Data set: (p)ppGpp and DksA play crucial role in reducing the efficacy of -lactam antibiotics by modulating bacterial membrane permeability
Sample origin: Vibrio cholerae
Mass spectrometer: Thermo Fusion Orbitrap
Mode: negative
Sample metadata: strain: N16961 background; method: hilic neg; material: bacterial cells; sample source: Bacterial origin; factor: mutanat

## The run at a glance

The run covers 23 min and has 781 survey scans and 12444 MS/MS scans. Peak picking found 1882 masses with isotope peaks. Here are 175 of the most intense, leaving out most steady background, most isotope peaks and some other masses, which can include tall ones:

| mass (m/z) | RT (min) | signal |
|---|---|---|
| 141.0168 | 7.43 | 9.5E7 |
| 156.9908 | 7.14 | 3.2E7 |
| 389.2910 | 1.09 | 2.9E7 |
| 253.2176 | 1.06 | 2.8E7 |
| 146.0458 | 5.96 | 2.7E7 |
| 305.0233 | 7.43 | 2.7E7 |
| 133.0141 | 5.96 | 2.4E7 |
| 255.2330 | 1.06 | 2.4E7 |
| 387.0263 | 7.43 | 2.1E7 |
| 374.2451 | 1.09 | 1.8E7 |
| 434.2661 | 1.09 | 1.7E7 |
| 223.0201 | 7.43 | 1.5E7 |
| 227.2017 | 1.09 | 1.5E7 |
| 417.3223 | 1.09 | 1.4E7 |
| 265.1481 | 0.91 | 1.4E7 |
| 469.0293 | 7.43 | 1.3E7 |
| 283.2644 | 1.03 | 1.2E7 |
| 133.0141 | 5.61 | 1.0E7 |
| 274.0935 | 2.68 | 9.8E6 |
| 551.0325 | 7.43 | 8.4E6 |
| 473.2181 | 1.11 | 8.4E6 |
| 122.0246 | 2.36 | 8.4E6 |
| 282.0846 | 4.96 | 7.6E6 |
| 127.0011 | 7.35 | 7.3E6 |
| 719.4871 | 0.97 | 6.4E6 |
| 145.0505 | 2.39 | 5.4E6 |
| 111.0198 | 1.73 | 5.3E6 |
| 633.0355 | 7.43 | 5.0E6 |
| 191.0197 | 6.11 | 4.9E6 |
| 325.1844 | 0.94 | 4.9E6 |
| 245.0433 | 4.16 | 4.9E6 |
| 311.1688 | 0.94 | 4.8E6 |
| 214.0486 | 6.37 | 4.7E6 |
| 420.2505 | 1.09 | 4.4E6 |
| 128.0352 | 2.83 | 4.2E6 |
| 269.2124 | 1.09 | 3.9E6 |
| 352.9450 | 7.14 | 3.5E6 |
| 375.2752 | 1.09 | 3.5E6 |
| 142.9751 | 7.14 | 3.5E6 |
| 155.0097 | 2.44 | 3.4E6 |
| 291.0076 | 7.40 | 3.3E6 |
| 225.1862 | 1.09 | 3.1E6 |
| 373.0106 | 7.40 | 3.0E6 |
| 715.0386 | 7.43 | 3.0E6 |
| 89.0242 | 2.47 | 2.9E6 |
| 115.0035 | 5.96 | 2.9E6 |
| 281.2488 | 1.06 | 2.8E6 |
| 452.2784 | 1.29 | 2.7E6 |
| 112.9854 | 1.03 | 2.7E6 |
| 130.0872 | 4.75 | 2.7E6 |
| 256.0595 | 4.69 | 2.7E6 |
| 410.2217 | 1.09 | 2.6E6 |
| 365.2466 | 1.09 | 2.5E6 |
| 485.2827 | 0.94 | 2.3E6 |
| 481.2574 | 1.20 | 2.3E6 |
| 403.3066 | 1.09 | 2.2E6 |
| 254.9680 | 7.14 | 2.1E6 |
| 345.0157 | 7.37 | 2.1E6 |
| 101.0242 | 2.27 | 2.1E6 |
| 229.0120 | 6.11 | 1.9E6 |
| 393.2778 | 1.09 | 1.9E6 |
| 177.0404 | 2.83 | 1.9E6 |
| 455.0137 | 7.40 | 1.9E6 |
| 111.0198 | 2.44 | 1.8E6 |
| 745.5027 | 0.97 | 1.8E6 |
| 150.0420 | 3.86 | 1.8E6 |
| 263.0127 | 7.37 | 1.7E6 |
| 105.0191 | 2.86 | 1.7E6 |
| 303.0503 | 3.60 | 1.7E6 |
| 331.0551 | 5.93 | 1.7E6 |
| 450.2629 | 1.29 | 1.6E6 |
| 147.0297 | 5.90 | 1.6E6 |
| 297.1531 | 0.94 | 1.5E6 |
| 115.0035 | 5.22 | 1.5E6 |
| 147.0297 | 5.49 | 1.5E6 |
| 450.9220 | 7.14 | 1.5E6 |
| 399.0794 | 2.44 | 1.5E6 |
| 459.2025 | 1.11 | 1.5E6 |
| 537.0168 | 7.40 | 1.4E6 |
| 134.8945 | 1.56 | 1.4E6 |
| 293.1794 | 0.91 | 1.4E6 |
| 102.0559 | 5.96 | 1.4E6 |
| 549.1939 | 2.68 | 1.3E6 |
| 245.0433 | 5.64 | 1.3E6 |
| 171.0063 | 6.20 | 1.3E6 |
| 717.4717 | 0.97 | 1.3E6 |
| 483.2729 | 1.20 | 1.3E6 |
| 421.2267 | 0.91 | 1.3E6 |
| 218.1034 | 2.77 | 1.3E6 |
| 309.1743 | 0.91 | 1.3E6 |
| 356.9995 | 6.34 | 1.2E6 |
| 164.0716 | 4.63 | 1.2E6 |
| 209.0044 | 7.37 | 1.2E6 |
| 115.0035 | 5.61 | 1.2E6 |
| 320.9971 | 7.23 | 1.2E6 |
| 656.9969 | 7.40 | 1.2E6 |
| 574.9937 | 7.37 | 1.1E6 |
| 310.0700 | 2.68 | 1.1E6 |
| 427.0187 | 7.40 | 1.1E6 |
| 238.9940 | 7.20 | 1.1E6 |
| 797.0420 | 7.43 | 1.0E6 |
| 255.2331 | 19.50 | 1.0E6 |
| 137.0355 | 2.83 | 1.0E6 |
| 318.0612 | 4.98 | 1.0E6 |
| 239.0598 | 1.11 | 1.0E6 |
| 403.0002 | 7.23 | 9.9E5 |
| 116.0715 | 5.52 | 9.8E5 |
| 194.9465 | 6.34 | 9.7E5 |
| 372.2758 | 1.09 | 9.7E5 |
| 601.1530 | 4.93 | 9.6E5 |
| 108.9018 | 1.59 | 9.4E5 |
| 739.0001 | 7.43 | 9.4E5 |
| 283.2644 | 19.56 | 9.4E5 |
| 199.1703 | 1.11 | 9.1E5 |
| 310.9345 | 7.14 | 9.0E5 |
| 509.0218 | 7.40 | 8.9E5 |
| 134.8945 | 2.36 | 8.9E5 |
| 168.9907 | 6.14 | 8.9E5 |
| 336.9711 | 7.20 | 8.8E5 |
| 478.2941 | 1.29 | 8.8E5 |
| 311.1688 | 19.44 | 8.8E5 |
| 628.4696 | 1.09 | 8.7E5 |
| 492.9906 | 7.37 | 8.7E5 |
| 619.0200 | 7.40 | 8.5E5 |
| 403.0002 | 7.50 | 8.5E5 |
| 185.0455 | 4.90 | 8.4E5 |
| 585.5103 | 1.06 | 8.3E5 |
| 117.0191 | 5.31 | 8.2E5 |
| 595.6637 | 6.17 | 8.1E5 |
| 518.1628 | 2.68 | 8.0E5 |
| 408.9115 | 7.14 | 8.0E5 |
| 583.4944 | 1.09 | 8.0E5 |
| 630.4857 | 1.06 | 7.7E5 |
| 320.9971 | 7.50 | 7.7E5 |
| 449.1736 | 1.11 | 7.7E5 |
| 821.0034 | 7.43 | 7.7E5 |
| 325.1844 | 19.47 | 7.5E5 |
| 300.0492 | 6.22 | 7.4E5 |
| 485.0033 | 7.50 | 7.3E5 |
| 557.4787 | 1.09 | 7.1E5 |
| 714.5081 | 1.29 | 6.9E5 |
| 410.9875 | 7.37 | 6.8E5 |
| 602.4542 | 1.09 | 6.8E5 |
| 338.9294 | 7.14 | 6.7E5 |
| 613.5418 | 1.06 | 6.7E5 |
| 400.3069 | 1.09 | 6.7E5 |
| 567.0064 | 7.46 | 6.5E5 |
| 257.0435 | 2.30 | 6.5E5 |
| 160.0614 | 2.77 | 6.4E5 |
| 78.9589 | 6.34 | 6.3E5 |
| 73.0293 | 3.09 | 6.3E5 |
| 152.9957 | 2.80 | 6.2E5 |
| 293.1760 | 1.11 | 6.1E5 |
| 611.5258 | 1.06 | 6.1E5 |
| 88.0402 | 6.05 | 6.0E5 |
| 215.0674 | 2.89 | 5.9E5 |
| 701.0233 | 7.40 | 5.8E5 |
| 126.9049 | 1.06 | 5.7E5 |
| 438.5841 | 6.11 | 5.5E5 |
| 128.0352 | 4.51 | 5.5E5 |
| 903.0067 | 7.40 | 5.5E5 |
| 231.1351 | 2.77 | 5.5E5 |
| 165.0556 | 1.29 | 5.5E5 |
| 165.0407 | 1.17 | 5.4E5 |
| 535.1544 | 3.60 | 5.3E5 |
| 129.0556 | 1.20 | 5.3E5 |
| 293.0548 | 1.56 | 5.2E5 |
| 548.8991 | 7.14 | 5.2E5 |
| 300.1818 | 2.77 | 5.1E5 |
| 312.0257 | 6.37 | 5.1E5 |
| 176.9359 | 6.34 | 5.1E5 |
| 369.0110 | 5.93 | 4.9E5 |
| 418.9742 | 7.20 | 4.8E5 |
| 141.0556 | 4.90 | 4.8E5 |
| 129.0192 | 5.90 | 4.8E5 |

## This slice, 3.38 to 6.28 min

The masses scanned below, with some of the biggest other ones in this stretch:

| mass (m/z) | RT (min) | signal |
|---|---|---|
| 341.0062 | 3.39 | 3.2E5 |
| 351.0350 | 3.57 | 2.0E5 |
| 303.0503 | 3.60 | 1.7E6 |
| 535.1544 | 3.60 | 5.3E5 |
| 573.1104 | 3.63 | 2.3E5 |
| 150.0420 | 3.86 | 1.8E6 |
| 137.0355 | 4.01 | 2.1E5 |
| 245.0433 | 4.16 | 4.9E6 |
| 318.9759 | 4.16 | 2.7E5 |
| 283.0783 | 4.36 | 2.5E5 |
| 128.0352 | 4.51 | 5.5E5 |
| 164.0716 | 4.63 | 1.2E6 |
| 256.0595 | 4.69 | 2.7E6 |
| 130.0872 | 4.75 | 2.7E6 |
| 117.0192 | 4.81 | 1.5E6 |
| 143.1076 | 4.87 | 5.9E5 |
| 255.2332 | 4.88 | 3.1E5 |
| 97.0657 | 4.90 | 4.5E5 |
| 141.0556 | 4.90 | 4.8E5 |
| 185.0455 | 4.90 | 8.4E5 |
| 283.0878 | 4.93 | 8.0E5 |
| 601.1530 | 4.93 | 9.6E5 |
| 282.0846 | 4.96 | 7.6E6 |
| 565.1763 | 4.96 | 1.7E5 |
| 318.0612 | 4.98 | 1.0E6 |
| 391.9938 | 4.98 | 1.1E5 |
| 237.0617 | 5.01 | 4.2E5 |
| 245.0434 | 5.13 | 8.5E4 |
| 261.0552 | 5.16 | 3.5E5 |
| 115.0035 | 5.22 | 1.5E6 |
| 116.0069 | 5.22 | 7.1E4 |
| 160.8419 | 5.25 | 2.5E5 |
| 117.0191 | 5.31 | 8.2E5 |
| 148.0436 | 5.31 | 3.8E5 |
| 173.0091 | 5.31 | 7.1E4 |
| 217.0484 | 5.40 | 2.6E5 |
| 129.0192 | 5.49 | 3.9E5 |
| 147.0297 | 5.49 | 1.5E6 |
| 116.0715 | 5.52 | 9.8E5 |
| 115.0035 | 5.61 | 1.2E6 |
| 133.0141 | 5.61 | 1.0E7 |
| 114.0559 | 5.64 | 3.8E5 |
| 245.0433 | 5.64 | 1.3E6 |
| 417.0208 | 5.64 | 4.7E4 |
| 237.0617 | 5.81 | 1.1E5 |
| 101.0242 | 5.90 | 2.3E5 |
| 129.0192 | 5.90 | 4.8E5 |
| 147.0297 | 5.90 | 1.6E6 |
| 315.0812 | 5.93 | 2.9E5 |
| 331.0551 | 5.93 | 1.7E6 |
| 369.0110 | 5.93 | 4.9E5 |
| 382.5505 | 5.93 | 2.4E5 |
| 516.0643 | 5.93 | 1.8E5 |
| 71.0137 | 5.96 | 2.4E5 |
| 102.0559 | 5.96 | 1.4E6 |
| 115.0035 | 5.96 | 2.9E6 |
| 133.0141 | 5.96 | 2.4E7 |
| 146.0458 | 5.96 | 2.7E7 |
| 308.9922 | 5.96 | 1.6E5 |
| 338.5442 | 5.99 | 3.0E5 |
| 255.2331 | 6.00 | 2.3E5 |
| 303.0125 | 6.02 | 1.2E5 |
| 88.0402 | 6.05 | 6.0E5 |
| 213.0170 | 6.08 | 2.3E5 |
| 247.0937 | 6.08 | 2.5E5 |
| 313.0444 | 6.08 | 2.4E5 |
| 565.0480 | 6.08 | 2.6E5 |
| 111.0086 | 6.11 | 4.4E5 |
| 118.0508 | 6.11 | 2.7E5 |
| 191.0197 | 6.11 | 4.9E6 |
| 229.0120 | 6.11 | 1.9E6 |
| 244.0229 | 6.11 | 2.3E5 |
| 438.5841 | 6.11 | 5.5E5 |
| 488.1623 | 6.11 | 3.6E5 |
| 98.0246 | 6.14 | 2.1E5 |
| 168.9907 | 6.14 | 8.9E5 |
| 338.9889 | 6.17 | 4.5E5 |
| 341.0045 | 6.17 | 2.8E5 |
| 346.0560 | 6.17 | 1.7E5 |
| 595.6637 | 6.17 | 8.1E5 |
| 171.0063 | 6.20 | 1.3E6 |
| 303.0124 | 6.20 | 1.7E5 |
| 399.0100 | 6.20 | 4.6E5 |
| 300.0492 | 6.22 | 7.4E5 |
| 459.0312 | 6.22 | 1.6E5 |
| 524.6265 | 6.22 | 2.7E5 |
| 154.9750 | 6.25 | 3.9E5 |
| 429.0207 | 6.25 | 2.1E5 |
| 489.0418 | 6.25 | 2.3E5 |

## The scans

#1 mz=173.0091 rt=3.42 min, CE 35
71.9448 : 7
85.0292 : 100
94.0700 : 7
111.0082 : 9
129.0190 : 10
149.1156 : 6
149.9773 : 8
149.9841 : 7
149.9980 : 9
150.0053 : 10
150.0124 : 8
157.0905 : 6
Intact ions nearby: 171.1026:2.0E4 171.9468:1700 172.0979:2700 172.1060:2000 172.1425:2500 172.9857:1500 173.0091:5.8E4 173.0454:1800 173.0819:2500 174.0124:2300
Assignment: Composition C6H5O6-; not identified further. This scan alone may not settle the call. Estimated probability 0.98.
Peak formulas, by exact mass:
  129.0190: C5H5O4- (loss of CO2)
  111.0082: C5H3O3- (loss of CH2O3)
  85.0292: C4H5O2- (loss of C2O4)

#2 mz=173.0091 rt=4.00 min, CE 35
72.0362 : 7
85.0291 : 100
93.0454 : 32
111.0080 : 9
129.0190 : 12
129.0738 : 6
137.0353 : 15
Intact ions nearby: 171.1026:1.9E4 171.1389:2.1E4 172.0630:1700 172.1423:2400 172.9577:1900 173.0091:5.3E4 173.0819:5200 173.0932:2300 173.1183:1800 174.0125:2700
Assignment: Composition C6H5O6-; not identified further. Estimated probability 1.00.
Peak formulas, by exact mass:
  129.0190: C5H5O4- (loss of CO2)
  111.0080: C5H3O3- (loss of CH2O3)
  85.0291: C4H5O2- (loss of C2O4)

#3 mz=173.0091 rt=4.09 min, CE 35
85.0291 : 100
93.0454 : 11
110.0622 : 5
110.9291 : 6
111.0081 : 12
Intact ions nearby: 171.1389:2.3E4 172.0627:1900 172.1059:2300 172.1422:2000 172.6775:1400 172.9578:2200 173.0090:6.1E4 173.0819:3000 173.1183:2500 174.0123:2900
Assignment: Composition C6H5O6-; not identified further. Estimated probability 1.00. Likely class: Carboxylic acids and derivatives.
Peak formulas, by exact mass:
  111.0081: C5H3O3- (loss of CH2O3)
  85.0291: C4H5O2- (loss of C2O4)

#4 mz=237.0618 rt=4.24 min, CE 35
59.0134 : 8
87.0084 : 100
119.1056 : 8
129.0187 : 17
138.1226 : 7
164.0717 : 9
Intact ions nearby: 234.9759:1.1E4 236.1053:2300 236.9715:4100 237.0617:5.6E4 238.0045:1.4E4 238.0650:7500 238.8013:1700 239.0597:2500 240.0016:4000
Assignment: Composition C8H13O8-; not identified further. Estimated probability 0.99.
Peak formulas, by exact mass:
  129.0187: C5H5O4-
  87.0084: C3H3O3-
  59.0134: C2H3O2-
Chance of each structure for C8H14O8 [M-H]-:
  3-Deoxy-manno-oct-2-ulosonic acid, O=C(O)C1(O)CC(O)C(O)C(C(O)CO)O1 (0.31)
  O=C(O)C(=O)CC(O)C(O)C(O)C(O)CO (0.25)
  something else (0.44)

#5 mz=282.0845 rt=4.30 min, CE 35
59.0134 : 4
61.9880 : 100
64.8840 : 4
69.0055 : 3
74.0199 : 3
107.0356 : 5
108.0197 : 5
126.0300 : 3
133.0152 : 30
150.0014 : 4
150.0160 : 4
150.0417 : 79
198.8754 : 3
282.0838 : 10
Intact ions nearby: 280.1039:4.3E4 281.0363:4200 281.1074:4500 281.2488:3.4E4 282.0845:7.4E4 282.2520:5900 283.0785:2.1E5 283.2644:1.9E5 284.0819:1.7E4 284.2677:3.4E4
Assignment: Composition C10H12N5O5-; not identified further. Estimated probability 0.99.
Peak formulas, by exact mass:
  282.0838: C10H12N5O5- (precursor)
  150.0417: C5H4N5O-
  108.0197: C4H2N3O-
  107.0356: C4H3N4-

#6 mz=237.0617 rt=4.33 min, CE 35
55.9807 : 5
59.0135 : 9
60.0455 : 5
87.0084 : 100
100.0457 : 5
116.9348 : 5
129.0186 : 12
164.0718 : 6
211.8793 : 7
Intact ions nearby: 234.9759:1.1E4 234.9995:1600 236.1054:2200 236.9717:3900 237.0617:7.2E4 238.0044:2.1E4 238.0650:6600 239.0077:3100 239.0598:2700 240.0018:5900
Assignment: Composition C8H13O8-; not identified further. Estimated probability 0.99.
Peak formulas, by exact mass:
  129.0186: C5H5O4-
  87.0084: C3H3O3-
  59.0135: C2H3O2-
Chance of each structure for C8H14O8 [M-H]-:
  3-Deoxy-manno-oct-2-ulosonic acid, O=C(O)C1(O)CC(O)C(O)C(C(O)CO)O1 (0.31)
  O=C(O)C(=O)CC(O)C(O)C(O)C(O)CO (0.25)
  something else (0.44)

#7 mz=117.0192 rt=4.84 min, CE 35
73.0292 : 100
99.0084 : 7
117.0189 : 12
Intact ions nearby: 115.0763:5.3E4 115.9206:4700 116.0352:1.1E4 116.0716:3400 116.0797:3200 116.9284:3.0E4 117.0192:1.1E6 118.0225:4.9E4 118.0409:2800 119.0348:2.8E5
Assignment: Composition C4H5O4-; not identified further. Estimated probability 1.00.
Peak formulas, by exact mass:
  117.0189: C4H5O4- (precursor)
  99.0084: C4H3O3- (loss of H2O)
  73.0292: C3H5O2- (loss of CO2)

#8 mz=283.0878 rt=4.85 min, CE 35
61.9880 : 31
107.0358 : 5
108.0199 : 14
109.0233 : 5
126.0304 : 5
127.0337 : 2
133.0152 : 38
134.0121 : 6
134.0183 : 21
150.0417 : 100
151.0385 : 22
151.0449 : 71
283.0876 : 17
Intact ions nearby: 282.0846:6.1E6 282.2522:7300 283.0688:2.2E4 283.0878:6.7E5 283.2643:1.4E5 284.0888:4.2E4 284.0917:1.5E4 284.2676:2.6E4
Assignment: Composition C10H12N5O5-; not identified further. Estimated probability 0.98. Likely class: Purine nucleosides. The selected precursor is its M+1 isotope peak.

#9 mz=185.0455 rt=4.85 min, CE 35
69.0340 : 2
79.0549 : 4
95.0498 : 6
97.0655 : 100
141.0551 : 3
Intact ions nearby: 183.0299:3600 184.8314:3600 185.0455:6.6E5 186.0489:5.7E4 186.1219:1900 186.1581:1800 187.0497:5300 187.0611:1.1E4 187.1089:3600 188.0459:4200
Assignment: Ion C8H9O5-, likely [M-H]- of C8H10O5; structure open. Estimated probability 0.97.
Peak formulas, by exact mass:
  97.0655: C6H9O- (loss of C2O4)
  95.0498: C6H7O- (loss of C2H2O4)
Chance of each structure for C8H10O5 [M-H]-:
  3-(2-hydroxy-4-methyl-5-oxo-2H-furan-3-yl)propanoic acid, CC1=C(CCC(=O)O)C(O)OC1=O (0.10)
  something else (0.90)

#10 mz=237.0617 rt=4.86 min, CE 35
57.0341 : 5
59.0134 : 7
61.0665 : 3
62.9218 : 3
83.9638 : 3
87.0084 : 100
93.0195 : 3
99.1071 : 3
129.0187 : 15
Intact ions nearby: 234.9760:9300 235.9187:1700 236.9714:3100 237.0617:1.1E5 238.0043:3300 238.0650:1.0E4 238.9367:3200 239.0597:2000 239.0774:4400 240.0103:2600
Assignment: Tentatively O=C(O)C(=O)CC(O)C(O)C(O)C(O)CO (C8H14O8, [M-H]-). Estimated probability 0.51.
Peak formulas, by exact mass:
  129.0187: C5H5O4-
  87.0084: C3H3O3-
  59.0134: C2H3O2-
  57.0341: C3H5O-
Chance of each structure for C8H14O8 [M-H]-:
  O=C(O)C(=O)CC(O)C(O)C(O)C(O)CO (0.51)
  3-Deoxy-manno-oct-2-ulosonic acid, O=C(O)C1(O)CC(O)C(O)C(C(O)CO)O1 (0.26)
  something else (0.23)

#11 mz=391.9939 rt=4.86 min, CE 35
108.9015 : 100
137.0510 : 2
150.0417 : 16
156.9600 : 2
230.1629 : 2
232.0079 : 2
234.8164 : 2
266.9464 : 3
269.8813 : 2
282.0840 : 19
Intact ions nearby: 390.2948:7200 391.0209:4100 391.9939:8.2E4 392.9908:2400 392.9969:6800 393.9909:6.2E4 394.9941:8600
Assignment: Likely inorganic or metal-containing ion. This scan alone may not settle the call. Estimated probability 0.78.

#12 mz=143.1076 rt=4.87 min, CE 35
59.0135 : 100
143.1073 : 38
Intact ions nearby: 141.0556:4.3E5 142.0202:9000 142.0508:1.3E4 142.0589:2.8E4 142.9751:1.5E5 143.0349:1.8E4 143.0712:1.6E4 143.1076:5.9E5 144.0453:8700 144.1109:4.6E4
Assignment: Ion C8H15O2-, likely [M-H]- of C8H16O2; structure open. Estimated probability 0.73.
Peak formulas, by exact mass:
  143.1073: C8H15O2- (precursor)
  59.0135: C2H3O2- (loss of C6H12)
Chance of each structure for C8H16O2 [M-H]-:
  Hexyl acetate, CCCCCCOC(C)=O (0.25)
  something else (0.75)

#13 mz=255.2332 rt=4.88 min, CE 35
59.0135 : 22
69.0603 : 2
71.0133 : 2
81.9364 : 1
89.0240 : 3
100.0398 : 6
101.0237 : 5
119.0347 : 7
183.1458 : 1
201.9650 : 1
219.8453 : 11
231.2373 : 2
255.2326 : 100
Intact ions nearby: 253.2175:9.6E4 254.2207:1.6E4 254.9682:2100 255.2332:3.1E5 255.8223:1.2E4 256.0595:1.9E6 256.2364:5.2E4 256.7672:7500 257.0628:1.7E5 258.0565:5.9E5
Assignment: Ion C16H31O2-, likely [M-H]- of C16H32O2; structure open.

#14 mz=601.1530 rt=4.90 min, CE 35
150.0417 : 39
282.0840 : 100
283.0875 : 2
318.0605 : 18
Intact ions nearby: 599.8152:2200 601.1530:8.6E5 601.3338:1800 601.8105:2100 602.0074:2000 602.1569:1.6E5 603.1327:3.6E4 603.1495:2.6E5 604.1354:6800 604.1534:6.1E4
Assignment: Composition C20H26ClN10O10-; not identified further. Another ion of the same compound would help confirm this. Estimated probability 0.97.
Peak formulas, by exact mass:
  150.0417: C5H4N5O-

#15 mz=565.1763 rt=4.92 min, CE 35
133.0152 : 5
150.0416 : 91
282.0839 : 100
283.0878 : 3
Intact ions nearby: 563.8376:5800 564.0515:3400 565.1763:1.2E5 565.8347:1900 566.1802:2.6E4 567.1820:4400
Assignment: This mass peaks at the same time as that of scan 5, and together they fit one molecule, C10H13N5O5, as [M-H]- there and [2M-H]- here. The ion is then C20H25N10O10-.
Peak formulas, by exact mass:
  150.0416: C5H4N5O-

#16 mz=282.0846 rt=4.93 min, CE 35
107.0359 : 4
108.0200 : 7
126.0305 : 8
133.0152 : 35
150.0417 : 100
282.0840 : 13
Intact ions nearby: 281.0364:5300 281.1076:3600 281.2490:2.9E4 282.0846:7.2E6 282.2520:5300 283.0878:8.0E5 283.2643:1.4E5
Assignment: [M-H]-, C10H13N5O5, Nc1nc(=O)c2ncn(C3OC(CO)C(O)C3O)c2[nH]1, Guanosine [level 2].
Peak formulas, by exact mass:
  282.0840: C10H12N5O5- (precursor)
  150.0417: C5H4N5O- (piece *n1cnc2c(=O)nc(N)[nH]c21)
  126.0305: C4H4N3O2-
  108.0200: C4H2N3O-
  107.0359: C4H3N4-

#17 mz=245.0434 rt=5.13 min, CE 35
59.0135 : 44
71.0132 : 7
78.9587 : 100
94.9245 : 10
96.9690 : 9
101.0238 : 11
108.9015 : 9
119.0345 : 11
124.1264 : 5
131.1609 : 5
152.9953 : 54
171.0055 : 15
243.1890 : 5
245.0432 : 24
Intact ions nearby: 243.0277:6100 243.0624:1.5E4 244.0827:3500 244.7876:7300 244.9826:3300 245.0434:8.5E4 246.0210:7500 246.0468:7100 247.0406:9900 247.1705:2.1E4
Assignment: Composition C6H14O8P-; not identified further. Estimated probability 0.97. Likely class: Organic phosphoric acids and derivatives.
Peak formulas, by exact mass:
  245.0432: C6H14O8P- (precursor)
  171.0055: C3H8O6P- (loss of C3H6O2)
  152.9953: C3H6O5P- (loss of C3H8O3)
  119.0345: C4H7O4-
  101.0238: C4H5O3-
  96.9690: H2O4P-
  78.9587: O3P-
  71.0132: C3H3O2-
  59.0135: C2H3O2-

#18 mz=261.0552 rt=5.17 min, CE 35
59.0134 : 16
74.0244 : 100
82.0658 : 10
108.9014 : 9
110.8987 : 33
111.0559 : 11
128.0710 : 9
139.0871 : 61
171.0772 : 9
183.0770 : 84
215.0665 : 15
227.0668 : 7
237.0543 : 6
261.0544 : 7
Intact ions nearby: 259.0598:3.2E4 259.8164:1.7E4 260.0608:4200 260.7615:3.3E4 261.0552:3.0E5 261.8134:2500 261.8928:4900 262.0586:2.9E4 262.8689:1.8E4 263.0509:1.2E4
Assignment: Ion C9H13N2O5S-, likely [M-H]- of C9H14N2O5S; structure open. Estimated probability 0.96. Likely class: Carboxylic acids and derivatives.
Peak formulas, by exact mass:
  261.0544: C9H13N2O5S- (precursor)
  227.0668: C9H11N2O5- (loss of H2S)
  215.0665: C8H11N2O5- (loss of CH2S)
  183.0770: C8H11N2O3- (loss of CH2O2S)
  171.0772: C7H11N2O3- (loss of C2H2O2S)
  139.0871: C7H11N2O-
  128.0710: C6H10NO2-
  111.0559: C5H7N2O-
  82.0658: C5H8N-
  74.0244: C2H4NO2-
  59.0134: C2H3O2-
Chance of each structure for C9H14N2O5S [M-H]-:
  O=C(O)CNC(=O)C1CCSCC(C(=O)O)N1 (in silico) (0.14)
  2-(1,3-thiazolidine-4-carbonylamino)pentanedioic acid, O=C(O)CCC(NC(=O)C1CSCN1)C(=O)O (0.03)
  something else (0.83)

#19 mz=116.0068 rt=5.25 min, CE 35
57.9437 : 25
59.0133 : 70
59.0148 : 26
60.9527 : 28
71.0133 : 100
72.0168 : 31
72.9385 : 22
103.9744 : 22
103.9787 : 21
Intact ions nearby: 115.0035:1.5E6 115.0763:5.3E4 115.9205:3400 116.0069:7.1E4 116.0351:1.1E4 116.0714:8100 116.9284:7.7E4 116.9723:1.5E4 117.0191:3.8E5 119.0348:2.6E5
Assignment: Tentative composition C4H3O4-. The selected precursor is its M+1 isotope peak.

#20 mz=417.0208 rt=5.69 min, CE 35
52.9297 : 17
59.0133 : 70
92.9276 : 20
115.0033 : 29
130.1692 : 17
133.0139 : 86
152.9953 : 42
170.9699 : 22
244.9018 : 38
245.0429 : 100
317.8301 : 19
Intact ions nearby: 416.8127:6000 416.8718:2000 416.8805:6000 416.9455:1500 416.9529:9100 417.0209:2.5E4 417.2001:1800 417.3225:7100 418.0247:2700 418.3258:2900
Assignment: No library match. No confident formula. The spectrum may be mixed.

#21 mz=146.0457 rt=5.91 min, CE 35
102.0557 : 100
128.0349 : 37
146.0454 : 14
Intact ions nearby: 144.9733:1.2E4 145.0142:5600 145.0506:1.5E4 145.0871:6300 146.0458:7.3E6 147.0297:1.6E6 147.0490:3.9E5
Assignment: Composition C5H8NO4-; not identified further. Estimated probability 1.00. Likely class: Carboxylic acids and derivatives.
Peak formulas, by exact mass:
  146.0454: C5H8NO4- (precursor)
  128.0349: C5H6NO3- (loss of H2O)
  102.0557: C4H8NO2- (loss of CO2)

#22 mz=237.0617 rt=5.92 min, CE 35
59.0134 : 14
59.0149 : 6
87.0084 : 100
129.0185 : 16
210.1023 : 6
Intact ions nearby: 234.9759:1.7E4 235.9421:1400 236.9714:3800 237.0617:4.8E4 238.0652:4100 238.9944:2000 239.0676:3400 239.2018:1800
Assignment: Composition C8H13O8-; not identified further. Estimated probability 0.99.
Peak formulas, by exact mass:
  129.0185: C5H5O4-
  87.0084: C3H3O3-
  59.0134: C2H3O2-
Chance of each structure for C8H14O8 [M-H]-:
  3-Deoxy-manno-oct-2-ulosonic acid, O=C(O)C1(O)CC(O)C(O)C(C(O)CO)O1 (0.31)
  O=C(O)C(=O)CC(O)C(O)C(O)C(O)CO (0.25)
  something else (0.44)

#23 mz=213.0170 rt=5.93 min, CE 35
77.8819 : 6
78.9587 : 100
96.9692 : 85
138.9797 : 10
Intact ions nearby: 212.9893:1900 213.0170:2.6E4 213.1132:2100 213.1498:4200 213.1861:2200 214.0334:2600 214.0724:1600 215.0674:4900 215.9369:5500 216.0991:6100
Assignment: Ion C5H10O7P-, likely [M-H]- of C5H11O7P; structure open. Estimated probability 0.99.
Peak formulas, by exact mass:
  138.9797: C2H4O5P- (loss of C3H6O2)
  96.9692: H2O4P-
  78.9587: O3P-

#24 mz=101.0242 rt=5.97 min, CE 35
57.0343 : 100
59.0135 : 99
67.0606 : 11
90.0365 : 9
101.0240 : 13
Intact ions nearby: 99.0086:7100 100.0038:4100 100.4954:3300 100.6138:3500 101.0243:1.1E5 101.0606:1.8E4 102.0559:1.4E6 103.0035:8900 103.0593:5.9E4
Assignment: Composition C4H5O3-; not identified further. Estimated probability 0.91.
Peak formulas, by exact mass:
  101.0240: C4H5O3- (precursor)
  59.0135: C2H3O2- (loss of C2H2O)
  57.0343: C3H5O- (loss of CO2)

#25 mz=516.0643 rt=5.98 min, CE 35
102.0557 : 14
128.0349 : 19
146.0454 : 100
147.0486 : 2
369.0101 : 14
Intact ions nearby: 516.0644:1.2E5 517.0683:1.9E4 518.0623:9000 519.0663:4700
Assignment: Formula only (level 4): ion C14H21F3NO14S-; adduct uncertain.
Peak formulas, by exact mass:
  146.0454: C5H8NO4-
  102.0557: C4H8NO2-

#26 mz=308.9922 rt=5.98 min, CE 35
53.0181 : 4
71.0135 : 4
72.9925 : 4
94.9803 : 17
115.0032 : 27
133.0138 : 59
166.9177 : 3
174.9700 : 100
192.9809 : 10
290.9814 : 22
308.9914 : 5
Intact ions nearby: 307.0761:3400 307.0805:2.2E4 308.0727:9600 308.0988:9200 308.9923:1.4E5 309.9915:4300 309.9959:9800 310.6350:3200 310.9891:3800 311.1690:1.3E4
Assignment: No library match. Formula candidates: C9H9O10S- 0.80. If right, neutral C9H10O10S, [M-H]-. Under C9H9O10S-: assigned product ions: 290.9814 C9H7O9S-, 192.9809 C5H5O6S-, 174.9700 C5H3O5S-, 133.0138 C4H5O5-, 115.0032 C4H3O4-, 94.9803 CH3O3S-, 72.9925 C2HO3-, 71.0135 C3H3O2-. Precursor loses H2O to 290.9814.

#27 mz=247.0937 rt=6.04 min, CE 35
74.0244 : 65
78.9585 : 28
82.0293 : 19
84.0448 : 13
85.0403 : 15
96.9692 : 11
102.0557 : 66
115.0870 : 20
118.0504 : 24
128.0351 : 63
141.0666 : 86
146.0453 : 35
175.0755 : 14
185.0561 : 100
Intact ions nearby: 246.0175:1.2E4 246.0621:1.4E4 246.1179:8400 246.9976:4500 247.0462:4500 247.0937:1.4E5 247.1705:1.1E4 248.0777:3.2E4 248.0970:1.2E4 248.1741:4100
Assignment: Ion C9H15N2O6-, likely [M-H]- of C9H16N2O6; structure open. Estimated probability 0.99. Likely class: Carboxylic acids and derivatives.
Peak formulas, by exact mass:
  185.0561: C7H9N2O4- (loss of C2H6O2)
  146.0453: C5H8NO4-
  141.0666: C6H9N2O2-
  128.0351: C5H6NO3-
  118.0504: C4H8NO3-
  115.0870: C5H11N2O-
  102.0557: C4H8NO2-
  85.0403: C3H5N2O-
  84.0448: C4H6NO-
  82.0293: C4H4NO-
  74.0244: C2H4NO2-
Chance of each structure for C9H16N2O6 [M-H]-:
  Thr-Glu, CC(O)C(N)C(=O)NC(CCC(=O)O)C(=O)O (0.18)
  Glu-Thr, CC(O)C(NC(=O)C(N)CCC(=O)O)C(=O)O (0.12)
  something else (0.70)

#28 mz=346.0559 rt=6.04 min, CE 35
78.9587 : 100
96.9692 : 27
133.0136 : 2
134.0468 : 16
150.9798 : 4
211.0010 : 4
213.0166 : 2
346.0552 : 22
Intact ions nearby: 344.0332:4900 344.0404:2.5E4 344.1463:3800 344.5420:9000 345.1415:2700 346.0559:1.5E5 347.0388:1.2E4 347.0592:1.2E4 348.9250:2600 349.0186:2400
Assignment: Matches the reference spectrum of adenosine 5'-monophosphate. Formula C10H14N5O7P, ion [M-H]-, structure Nc1ncnc2c1ncn2C1OC(COP(=O)(O)O)C(O)C1O. Alternative with the same formula: 3'-AMP (Nc1ncnc2c1ncn2C1OC(CO)C(OP(=O)(O)O)C1O).
Peak formulas, by exact mass:
  346.0552: C10H13N5O7P- (precursor)
  150.9798: C3H4O5P-
  134.0468: C5H4N5-
  96.9692: H2O4P-
  78.9587: O3P-

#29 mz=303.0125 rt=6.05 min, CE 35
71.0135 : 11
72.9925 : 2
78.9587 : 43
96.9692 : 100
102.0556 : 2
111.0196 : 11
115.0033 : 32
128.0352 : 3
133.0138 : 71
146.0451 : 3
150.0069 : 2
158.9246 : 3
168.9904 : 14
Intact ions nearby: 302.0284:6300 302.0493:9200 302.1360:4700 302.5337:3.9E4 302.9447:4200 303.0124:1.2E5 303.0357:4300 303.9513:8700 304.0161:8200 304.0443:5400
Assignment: Composition C7H12O11P-; not identified further. Estimated probability 1.00.
Peak formulas, by exact mass:
  168.9904: C3H6O6P-
  133.0138: C4H5O5-
  115.0033: C4H3O4-
  96.9692: H2O4P-
  78.9587: O3P-
  71.0135: C3H3O2-

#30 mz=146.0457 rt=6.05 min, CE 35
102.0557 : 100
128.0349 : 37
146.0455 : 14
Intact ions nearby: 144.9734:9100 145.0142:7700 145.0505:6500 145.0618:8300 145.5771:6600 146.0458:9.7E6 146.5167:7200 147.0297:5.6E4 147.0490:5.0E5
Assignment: Composition C5H8NO4-; not identified further. Estimated probability 1.00. Likely class: Carboxylic acids and derivatives.
Peak formulas, by exact mass:
  146.0455: C5H8NO4- (precursor)
  128.0349: C5H6NO3- (loss of H2O)
  102.0557: C4H8NO2- (loss of CO2)

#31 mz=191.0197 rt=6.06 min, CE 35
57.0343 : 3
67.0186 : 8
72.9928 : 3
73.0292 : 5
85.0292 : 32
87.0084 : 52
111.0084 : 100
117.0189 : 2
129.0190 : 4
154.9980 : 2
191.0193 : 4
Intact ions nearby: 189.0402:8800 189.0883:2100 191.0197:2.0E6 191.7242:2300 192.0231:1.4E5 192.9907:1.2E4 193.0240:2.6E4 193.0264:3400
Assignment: [M-H]- of Citric acid (C6H8O7); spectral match. O=C(O)CC(O)(CC(=O)O)C(=O)O. Class: Organic acids and derivatives / Carboxylic acids and derivatives.
Peak formulas, by exact mass:
  191.0193: C6H7O7- (precursor)
  129.0190: C5H5O4- (loss of CH2O3)
  111.0084: C5H3O3- (loss of CH4O4)
  87.0084: C3H3O3-
  85.0292: C4H5O2-
  67.0186: C4H3O-
  57.0343: C3H5O-

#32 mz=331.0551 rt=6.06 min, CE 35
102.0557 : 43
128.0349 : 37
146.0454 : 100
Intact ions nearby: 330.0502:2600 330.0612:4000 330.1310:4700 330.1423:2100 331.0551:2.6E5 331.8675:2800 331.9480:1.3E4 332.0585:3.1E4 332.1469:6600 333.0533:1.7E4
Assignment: Composition C8H16N2O10P-; not identified further. Another ion of the same compound would help confirm this. Estimated probability 0.92.
Peak formulas, by exact mass:
  146.0454: C5H8NO4-
  128.0349: C5H6NO3-
  102.0557: C4H8NO2-

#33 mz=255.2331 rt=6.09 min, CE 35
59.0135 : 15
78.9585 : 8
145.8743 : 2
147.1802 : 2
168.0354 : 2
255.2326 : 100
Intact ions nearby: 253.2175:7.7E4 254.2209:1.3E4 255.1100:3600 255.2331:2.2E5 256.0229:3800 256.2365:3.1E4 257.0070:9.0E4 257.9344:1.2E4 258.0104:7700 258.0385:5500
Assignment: Composition C16H31O2-; not identified further. Estimated probability 0.94.
Peak formulas, by exact mass:
  255.2326: C16H31O2- (precursor)
  59.0135: C2H3O2-
Chance of each structure for C16H32O2 [M-H]-:
  tetradecan-2-yl acetate, CCCCCCCCCCCCC(C)OC(C)=O (0.04)
  Tetradecyl acetate, CCCCCCCCCCCCCCOC(C)=O (0.04)
  tetradecan-6-yl acetate, CCCCCCCCC(CCCCC)OC(C)=O (0.03)
  tetradecan-7-yl acetate, CCCCCCCC(CCCCCC)OC(C)=O (0.03)
  something else (0.86)

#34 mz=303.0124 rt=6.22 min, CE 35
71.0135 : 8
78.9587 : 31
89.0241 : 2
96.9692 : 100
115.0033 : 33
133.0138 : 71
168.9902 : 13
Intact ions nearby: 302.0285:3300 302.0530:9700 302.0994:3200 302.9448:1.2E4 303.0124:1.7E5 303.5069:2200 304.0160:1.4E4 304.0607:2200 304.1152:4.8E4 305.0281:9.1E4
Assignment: Composition C7H12O11P-; not identified further. Estimated probability 1.00.
Peak formulas, by exact mass:
  168.9902: C3H6O6P-
  133.0138: C4H5O5-
  115.0033: C4H3O4-
  96.9692: H2O4P-
  78.9587: O3P-
  71.0135: C3H3O2-

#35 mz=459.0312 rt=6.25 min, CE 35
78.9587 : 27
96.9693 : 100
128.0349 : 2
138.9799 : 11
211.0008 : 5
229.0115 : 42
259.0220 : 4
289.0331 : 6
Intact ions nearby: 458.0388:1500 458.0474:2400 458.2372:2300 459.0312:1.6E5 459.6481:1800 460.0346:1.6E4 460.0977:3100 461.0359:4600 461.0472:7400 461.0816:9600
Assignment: Composition C10H21O16P2-; not identified further. Estimated probability 0.97.
Peak formulas, by exact mass:
  229.0115: C5H10O8P-
  211.0008: C5H8O7P-
  138.9799: C2H4O5P-
  96.9693: H2O4P-
  78.9587: O3P-

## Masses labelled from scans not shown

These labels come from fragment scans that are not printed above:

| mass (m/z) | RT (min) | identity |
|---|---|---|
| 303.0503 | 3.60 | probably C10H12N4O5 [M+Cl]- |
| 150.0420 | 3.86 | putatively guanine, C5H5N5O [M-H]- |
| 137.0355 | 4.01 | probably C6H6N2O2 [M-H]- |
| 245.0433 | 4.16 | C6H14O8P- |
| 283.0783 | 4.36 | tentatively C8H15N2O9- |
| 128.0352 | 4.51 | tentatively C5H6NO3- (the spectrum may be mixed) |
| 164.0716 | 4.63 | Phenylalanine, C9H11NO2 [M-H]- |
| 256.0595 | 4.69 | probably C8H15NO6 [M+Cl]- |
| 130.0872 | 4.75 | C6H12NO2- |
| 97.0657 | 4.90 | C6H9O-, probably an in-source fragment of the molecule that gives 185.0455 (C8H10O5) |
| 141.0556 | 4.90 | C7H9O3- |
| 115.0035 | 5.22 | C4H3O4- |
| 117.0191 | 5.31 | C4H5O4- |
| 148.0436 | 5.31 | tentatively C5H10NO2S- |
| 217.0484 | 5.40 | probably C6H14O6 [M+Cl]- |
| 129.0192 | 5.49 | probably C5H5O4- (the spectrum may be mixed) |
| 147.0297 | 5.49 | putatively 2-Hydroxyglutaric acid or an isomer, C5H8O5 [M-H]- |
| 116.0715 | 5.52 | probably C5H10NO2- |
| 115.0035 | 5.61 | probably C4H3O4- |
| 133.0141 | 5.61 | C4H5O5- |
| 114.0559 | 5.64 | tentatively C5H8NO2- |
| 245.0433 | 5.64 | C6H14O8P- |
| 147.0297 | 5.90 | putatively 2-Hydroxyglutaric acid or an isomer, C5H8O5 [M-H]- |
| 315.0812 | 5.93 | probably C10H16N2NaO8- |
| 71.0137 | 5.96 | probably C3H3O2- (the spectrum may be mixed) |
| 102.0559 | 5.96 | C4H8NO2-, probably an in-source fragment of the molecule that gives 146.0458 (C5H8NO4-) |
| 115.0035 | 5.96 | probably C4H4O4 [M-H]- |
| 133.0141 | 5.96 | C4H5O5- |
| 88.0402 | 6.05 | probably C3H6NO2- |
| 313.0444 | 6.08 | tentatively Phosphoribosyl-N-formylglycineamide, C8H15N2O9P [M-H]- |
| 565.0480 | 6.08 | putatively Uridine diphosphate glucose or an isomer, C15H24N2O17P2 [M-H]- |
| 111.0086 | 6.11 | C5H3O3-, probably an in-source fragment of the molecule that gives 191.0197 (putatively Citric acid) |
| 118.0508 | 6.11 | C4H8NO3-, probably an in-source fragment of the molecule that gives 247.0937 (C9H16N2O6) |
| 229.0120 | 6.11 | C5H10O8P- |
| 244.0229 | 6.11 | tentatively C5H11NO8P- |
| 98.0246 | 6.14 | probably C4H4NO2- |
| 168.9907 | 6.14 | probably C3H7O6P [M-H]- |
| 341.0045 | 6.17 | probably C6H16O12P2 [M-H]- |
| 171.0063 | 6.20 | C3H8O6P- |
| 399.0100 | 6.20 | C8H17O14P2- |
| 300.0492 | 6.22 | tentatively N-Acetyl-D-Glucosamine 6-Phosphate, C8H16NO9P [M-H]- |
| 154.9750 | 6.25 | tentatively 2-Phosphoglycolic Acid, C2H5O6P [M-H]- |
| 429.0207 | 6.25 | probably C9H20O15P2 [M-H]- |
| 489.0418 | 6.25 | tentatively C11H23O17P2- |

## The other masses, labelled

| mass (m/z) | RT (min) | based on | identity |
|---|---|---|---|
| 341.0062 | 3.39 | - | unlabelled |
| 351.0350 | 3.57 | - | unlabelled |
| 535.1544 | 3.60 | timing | probably [2M-H]- of the molecule that gives 303.0503 (C10H12N4O5) |
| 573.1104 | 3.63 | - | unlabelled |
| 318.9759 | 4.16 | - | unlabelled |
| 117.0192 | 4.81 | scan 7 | C4H5O4- |
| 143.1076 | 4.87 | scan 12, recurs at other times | probably C8H16O2 [M-H]- (perhaps background, or a peak's tail) |
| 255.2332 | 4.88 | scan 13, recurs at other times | probably C16H32O2 [M-H]- (perhaps background, or a peak's tail) |
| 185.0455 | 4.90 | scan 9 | probably C8H10O5 [M-H]- |
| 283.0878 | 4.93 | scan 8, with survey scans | probably an isotope peak of 282.0846 |
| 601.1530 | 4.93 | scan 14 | probably C20H26ClN10O10- |
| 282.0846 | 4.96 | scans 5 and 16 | putatively Guanosine, C10H13N5O5 [M-H]- |
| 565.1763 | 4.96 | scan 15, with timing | probably [2M-H]- of the molecule that gives 282.0846 (putatively Guanosine) |
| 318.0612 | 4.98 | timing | probably [M+Cl]- of the molecule that gives 282.0846 (putatively Guanosine) |
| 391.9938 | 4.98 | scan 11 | probably an inorganic or metal-containing ion |
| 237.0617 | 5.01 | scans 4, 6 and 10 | tentatively O=C(O)C(=O)CC(O)C(O)C(O)C(O)CO, C8H14O8 [M-H]- |
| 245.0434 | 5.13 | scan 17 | C6H14O8P- |
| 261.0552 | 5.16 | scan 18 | probably C9H14N2O5S [M-H]- |
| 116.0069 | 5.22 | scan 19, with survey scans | probably an isotope peak of 115.0035 |
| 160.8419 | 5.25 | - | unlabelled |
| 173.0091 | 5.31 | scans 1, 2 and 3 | probably C6H5O6- |
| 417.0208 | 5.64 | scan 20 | unlabelled |
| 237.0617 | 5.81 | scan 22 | C8H13O8- |
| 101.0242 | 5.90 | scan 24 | C4H5O3- |
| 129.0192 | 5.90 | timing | probably [M-H-H2O]- of the molecule that gives 147.0297 (putatively 2-Hydroxyglutaric acid or an isomer) |
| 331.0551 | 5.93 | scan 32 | probably C8H16N2O10P- |
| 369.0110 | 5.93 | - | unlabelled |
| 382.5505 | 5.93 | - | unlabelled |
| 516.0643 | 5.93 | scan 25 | C14H21F3NO14S- |
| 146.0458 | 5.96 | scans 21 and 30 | C5H8NO4- |
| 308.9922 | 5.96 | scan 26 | unlabelled |
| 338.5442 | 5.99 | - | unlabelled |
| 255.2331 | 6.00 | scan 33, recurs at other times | C16H31O2- (perhaps background, or a peak's tail) |
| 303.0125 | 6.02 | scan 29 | C7H12O11P- |
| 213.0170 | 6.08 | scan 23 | probably C5H11O7P [M-H]- |
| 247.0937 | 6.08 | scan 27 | probably C9H16N2O6 [M-H]- |
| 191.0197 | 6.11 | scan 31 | putatively Citric acid, C6H8O7 [M-H]- |
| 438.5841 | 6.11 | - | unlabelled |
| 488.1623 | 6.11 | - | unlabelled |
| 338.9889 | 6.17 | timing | probably [2M-H]- of the molecule that gives 168.9907 (C3H7O6P) |
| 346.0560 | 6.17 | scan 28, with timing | putatively adenosine 5'-monophosphate or an isomer, C10H14N5O7P [M-H]-, though it may just be [M+HCOO]- of the molecule that gives 300.0492 (tentatively N-Acetyl-D-Glucosamine 6-Phosphate) |
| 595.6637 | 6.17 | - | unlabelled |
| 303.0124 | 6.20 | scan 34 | C7H12O11P- |
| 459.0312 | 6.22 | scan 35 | C10H21O16P2- |
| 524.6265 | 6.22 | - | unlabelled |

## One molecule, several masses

- At 3.60 min, 2 masses probably come from one molecule, C10H12N4O5: 303.0503 [M+Cl]- and 535.1544 [2M-H]-.
- At 4.90 min, 2 masses probably come from one molecule, C8H10O5: 185.0455 [M-H]- and 97.0657 fragment.
- At 4.96 min, 3 masses probably come from one molecule, putatively Guanosine (C10H13N5O5): 282.0846 [M-H]-, 318.0612 [M+Cl]- and 565.1763 [2M-H]-.
- At 5.90 min, 2 masses probably come from one molecule, putatively 2-Hydroxyglutaric acid or an isomer (C5H8O5): 147.0297 [M-H]- and 129.0192 [M-H-H2O]-.
- At 6.08 min, 2 masses probably come from one molecule, C9H16N2O6: 247.0937 [M-H]- and 118.0508 fragment.
- At 6.11 min, 2 masses probably come from one molecule, putatively Citric acid (C6H8O7): 191.0197 [M-H]- and 111.0086 fragment.
- At 6.14 min, 2 masses probably come from one molecule, C3H7O6P: 168.9907 [M-H]- and 338.9889 [2M-H]-.